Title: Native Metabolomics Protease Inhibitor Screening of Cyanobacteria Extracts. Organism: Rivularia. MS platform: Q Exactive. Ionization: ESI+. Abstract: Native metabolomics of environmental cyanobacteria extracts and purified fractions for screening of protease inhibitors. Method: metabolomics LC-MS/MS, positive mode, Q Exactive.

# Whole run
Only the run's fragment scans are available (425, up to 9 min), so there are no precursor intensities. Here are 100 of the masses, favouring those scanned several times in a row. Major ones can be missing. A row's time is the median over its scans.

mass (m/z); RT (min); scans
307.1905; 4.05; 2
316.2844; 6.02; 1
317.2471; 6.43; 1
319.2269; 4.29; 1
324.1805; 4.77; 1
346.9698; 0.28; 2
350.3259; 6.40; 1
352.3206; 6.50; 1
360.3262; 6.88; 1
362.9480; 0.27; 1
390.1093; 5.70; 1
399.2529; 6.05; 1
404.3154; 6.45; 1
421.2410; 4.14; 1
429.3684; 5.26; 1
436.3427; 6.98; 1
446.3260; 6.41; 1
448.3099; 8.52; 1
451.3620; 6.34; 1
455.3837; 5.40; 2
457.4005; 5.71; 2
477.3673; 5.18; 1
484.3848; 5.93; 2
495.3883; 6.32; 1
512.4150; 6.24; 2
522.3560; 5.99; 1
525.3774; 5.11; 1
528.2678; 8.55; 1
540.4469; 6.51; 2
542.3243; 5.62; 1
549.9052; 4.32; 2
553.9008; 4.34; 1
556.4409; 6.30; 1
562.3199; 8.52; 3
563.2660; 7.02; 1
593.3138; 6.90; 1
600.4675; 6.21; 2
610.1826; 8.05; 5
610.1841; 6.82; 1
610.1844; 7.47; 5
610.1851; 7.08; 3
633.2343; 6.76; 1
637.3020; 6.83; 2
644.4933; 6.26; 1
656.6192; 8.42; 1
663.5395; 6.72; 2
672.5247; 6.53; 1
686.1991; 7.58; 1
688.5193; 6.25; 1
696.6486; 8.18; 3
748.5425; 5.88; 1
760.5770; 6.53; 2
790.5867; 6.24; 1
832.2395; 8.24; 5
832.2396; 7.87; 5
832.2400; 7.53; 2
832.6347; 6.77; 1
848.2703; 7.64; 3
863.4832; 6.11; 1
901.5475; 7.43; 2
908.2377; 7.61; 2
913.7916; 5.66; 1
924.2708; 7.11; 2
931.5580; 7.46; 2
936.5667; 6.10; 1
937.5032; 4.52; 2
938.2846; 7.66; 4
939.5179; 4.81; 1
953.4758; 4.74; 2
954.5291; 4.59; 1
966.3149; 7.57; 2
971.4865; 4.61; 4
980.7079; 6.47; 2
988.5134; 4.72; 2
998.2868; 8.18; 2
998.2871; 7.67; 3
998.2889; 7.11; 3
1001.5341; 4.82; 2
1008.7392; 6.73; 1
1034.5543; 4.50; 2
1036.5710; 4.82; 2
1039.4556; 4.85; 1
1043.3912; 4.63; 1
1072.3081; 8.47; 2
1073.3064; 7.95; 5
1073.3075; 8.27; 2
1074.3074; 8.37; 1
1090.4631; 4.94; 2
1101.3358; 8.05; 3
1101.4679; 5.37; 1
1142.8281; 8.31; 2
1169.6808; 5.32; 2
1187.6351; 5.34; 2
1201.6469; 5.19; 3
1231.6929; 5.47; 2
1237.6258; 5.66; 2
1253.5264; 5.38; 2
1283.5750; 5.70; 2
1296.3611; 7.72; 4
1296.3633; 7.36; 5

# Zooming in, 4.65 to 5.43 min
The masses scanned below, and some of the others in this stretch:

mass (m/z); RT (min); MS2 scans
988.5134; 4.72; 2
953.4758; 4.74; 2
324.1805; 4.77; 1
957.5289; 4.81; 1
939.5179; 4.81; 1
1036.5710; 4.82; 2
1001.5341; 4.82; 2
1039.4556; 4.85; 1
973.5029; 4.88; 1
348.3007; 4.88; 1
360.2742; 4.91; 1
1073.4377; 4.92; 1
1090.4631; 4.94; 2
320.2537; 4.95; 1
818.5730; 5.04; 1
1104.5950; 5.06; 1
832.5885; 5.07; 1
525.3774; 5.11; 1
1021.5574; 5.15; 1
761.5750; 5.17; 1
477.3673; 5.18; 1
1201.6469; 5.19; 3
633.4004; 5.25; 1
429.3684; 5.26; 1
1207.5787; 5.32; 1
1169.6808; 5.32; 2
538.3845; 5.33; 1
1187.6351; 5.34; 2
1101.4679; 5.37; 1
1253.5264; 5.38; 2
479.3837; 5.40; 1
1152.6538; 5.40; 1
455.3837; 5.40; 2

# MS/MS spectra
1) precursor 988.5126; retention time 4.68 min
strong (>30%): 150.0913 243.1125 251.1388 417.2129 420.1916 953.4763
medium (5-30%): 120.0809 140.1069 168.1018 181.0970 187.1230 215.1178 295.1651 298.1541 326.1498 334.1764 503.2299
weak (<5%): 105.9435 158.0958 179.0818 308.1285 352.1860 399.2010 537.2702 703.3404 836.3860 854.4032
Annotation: Neutral losses: H2O + NH3 to 953.4763. Small ions: 120.0809 C8H10N+.

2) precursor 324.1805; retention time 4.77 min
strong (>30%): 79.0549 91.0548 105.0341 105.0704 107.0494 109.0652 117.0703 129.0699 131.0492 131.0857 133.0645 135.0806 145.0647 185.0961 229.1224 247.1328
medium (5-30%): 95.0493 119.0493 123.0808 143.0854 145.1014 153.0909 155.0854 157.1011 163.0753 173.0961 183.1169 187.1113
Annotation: Likely formula C17H22O5 ([M+NH4]+, ion C17H26NO5+).
Peaks:
79.0549 C6H7+
91.0548 C7H7+
95.0493 C6H7O+
105.0341 C7H5O+
105.0704 C8H9+
107.0494 C7H7O+
109.0652 C7H9O+
117.0703 C9H9+
119.0493 C8H7O+
123.0808 C8H11O+
129.0699 C10H9+
131.0492 C9H7O+
131.0857 C10H11+
133.0645 C9H9O+
135.0806 C9H11O+
143.0854 C11H11+
145.0647 C10H9O+
145.1014 C11H13+
153.0909 C9H13O2+
155.0854 C12H11+
157.1011 C12H13+
163.0753 C10H11O2+
173.0961 C12H13O+
183.1169 C14H15+
187.1113 C13H15O+
229.1224 C15H17O2+
247.1328 C15H19O3+ loss of C2H7NO2

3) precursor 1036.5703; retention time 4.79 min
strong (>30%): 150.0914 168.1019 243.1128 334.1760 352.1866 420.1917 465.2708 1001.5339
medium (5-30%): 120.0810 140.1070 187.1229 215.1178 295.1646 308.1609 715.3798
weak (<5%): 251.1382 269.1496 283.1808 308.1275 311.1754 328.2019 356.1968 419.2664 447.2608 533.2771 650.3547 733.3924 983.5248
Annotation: Neutral losses: H2O + NH3 to 1001.5339. Small ions: 120.0810 C8H10N+.

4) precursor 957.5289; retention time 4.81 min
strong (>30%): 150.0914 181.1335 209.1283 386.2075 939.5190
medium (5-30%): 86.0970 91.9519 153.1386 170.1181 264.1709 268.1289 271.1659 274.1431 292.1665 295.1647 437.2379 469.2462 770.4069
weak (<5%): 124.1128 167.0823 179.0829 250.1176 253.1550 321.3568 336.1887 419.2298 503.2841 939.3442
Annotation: Neutral losses: H2O to 939.5190. Small ions: 153.1386 C9H17N2+, 86.0970 C5H12N+. Commonly read as 86.0970 (leucine or isoleucine immonium), though other structures fit.

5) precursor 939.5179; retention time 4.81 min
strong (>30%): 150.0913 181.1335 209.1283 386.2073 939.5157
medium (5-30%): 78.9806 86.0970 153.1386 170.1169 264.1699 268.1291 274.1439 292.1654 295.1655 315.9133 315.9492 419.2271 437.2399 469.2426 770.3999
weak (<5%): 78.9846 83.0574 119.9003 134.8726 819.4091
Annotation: Small ions: 153.1386 C9H17N2+, 86.0970 C5H12N+. Commonly read as 86.0970 (leucine or isoleucine immonium), though other structures fit.

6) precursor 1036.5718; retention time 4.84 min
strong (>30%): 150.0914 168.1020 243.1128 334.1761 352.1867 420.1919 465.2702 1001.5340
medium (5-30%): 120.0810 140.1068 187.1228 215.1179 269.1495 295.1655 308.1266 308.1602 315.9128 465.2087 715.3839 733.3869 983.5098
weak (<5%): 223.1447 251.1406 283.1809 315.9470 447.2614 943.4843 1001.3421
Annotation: Neutral losses: H2O + NH3 to 1001.5340. Small ions: 120.0810 C8H10N+.

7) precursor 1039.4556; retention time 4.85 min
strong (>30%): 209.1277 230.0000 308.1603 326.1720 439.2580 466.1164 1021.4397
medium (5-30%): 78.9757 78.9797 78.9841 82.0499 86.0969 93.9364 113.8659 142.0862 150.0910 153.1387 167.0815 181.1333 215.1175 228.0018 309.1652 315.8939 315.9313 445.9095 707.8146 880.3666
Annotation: Small ions: 153.1387 C9H17N2+, 86.0969 C5H12N+. Commonly read as 86.0969 (leucine or isoleucine immonium), though other structures fit.

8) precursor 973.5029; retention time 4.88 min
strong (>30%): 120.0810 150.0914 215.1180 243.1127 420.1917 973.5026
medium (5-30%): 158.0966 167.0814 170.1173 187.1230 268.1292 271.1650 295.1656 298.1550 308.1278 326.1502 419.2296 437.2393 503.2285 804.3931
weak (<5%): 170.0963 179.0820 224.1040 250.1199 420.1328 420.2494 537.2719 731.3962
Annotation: Small ions: 158.0966 C11H12N+, 120.0810 C8H10N+. Commonly read as 120.0810 (phenylalanine immonium), though other structures fit.

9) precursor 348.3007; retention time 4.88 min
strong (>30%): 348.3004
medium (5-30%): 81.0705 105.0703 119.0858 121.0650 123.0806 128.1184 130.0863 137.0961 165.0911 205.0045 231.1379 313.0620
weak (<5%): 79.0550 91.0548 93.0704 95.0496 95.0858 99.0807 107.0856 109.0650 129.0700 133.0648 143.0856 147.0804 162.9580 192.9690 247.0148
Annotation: Small ions: 143.0856 C11H11+, 129.0700 C10H9+, 128.1184 C6H14N3+, 119.0858 C9H11+, 107.0856 C8H11+, 105.0703 C8H9+, 95.0858 C7H11+, 93.0704 C7H9+, 91.0548 C7H7+, 81.0705 C6H9+, 79.0550 C6H7+. Commonly read as 91.0548 (benzyl or tropylium), though other structures fit.

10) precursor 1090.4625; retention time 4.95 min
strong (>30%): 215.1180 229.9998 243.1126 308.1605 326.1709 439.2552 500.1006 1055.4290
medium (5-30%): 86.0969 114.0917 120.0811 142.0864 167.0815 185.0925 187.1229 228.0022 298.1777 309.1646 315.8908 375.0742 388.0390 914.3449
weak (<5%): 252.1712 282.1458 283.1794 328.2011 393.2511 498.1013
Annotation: Neutral losses: H2O + NH3 to 1055.4290. Small ions: 120.0811 C8H10N+, 86.0969 C5H12N+. Commonly read as 120.0811 (phenylalanine immonium), though other structures fit.

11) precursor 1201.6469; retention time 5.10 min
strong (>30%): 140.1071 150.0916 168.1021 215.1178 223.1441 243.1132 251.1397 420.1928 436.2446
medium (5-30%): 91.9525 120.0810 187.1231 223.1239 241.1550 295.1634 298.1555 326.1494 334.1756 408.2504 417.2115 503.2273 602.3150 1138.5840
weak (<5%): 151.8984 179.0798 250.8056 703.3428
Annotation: Ion formula probably C61H89N10O15+.
Peaks:
120.0810 C8H10N+
140.1071 C8H14NO+
150.0916 C9H12NO+
168.1021 C9H14NO2+
187.1231 C12H15N2+
215.1178 C13H15N2O+
223.1239 C15H15N2+
223.1441 C12H19N2O2+
241.1550 C12H21N2O3+
243.1132 C14H15N2O2+
251.1397 C13H19N2O3+
298.1555 C17H20N3O2+
1138.5840 C59H80N9O14+

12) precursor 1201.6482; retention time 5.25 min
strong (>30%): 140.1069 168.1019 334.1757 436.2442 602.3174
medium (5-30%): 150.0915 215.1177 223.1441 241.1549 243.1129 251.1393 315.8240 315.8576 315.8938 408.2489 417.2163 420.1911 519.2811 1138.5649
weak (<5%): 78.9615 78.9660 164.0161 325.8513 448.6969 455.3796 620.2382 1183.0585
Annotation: Ion formula probably C61H89N10O15+.
Peaks:
140.1069 C8H14NO+
150.0915 C9H12NO+
168.1019 C9H14NO2+
215.1177 C13H15N2O+
223.1441 C12H19N2O2+
241.1549 C12H21N2O3+
243.1129 C14H15N2O2+
251.1393 C13H19N2O3+

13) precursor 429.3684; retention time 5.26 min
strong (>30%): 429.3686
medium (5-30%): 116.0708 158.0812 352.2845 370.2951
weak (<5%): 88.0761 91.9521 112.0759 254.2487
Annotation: Ion formula probably C24H49N2O4+. Likely class: Carboxylic acids and derivatives.
Peaks:
88.0761 C4H10NO+
112.0759 C6H10NO+
116.0708 C5H10NO2+
158.0812 C7H12NO3+
254.2487 C16H32NO+
352.2845 C21H38NO3+
370.2951 C21H40NO4+ loss of C3H9N
429.3686 C24H49N2O4+ precursor

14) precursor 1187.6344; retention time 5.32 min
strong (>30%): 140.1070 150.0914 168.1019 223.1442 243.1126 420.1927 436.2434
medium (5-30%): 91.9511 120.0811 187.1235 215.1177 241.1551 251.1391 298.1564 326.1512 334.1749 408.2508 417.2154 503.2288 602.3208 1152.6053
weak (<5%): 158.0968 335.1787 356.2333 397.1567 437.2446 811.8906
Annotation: Neutral losses: H2O + NH3 to 1152.6053. Small ions: 120.0811 C8H10N+. Commonly read as 120.0811 (phenylalanine immonium), though other structures fit.

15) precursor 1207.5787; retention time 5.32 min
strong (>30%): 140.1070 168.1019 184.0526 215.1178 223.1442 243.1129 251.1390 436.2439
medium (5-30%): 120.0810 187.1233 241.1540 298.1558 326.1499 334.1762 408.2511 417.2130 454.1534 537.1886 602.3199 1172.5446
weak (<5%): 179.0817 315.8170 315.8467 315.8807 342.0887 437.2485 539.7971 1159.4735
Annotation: Neutral losses: H2O + NH3 to 1172.5446. Small ions: 120.0810 C8H10N+. Commonly read as 120.0810 (phenylalanine immonium), though other structures fit.

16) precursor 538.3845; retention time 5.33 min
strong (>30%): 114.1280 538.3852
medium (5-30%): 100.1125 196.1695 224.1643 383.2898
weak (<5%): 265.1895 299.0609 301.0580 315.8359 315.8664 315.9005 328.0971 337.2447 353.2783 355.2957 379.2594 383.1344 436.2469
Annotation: Ion formula probably C29H52N3O6+.
Peaks:
100.1125 C6H14N+
114.1280 C7H16N+
196.1695 C12H22NO+
224.1643 C13H22NO2+
383.2898 C21H39N2O4+
538.3852 C29H52N3O6+ precursor

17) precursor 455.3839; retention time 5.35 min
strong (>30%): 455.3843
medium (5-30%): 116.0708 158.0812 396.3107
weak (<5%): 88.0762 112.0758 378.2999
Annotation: Ion formula C26H51N2O4+; adduct and structure open. Likely class: Carboxylic acids and derivatives.
Peaks:
88.0762 C4H10NO+
112.0758 C6H10NO+
116.0708 C5H10NO2+
158.0812 C7H12NO3+
378.2999 C23H40NO3+
396.3107 C23H42NO4+ loss of C3H9N
455.3843 C26H51N2O4+ precursor

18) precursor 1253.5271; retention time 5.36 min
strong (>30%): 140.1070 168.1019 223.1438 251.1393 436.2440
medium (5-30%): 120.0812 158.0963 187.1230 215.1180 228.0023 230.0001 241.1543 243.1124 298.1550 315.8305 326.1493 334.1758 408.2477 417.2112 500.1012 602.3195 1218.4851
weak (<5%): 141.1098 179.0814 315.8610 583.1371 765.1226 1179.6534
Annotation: Small ions: 158.0963 C11H12N+, 120.0812 C8H10N+. Commonly read as 120.0812 (phenylalanine immonium), though other structures fit.

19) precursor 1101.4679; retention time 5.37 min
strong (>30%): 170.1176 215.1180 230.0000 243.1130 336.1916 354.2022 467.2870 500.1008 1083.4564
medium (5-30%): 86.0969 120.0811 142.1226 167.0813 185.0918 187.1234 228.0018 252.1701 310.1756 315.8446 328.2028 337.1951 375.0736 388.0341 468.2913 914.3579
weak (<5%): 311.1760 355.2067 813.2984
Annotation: Neutral losses: H2O to 1083.4564. Small ions: 120.0811 C8H10N+, 86.0969 C5H12N+. Commonly read as 120.0811 (phenylalanine immonium), though other structures fit.

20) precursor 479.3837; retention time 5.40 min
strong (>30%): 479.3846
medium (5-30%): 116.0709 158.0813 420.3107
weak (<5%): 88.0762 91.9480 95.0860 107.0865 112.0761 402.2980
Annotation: Ion formula probably C28H51N2O4+.
Peaks:
88.0762 C4H10NO+
95.0860 C7H11+
107.0865 C8H11+
112.0761 C6H10NO+
116.0709 C5H10NO2+
158.0813 C7H12NO3+
420.3107 C25H42NO4+ loss of C3H9N
479.3846 C28H51N2O4+ precursor

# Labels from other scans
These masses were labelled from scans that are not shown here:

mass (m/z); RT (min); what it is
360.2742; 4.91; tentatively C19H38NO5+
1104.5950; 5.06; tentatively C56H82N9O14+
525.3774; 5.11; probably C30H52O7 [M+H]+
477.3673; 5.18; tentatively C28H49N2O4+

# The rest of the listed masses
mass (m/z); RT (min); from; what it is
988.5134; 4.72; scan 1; unknown
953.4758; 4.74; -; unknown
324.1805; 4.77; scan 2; probably C17H22O5 [M+NH4]+
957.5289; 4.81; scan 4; unknown
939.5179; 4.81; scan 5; unknown
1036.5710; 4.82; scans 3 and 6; unknown
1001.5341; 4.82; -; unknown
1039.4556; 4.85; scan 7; unknown
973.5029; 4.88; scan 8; unknown
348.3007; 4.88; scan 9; unknown
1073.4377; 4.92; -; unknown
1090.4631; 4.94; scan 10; unknown
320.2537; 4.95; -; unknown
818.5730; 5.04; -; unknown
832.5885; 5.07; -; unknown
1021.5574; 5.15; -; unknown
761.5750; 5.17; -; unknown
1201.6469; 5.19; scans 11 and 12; tentatively C61H89N10O15+
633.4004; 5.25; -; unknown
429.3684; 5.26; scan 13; tentatively C24H49N2O4+
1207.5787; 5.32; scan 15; unknown
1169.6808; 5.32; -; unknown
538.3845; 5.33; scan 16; tentatively C29H52N3O6+
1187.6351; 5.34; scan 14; unknown
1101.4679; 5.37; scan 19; unknown
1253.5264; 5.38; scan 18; unknown
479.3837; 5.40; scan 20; tentatively C28H51N2O4+
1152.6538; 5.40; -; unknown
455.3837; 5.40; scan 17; C26H51N2O4+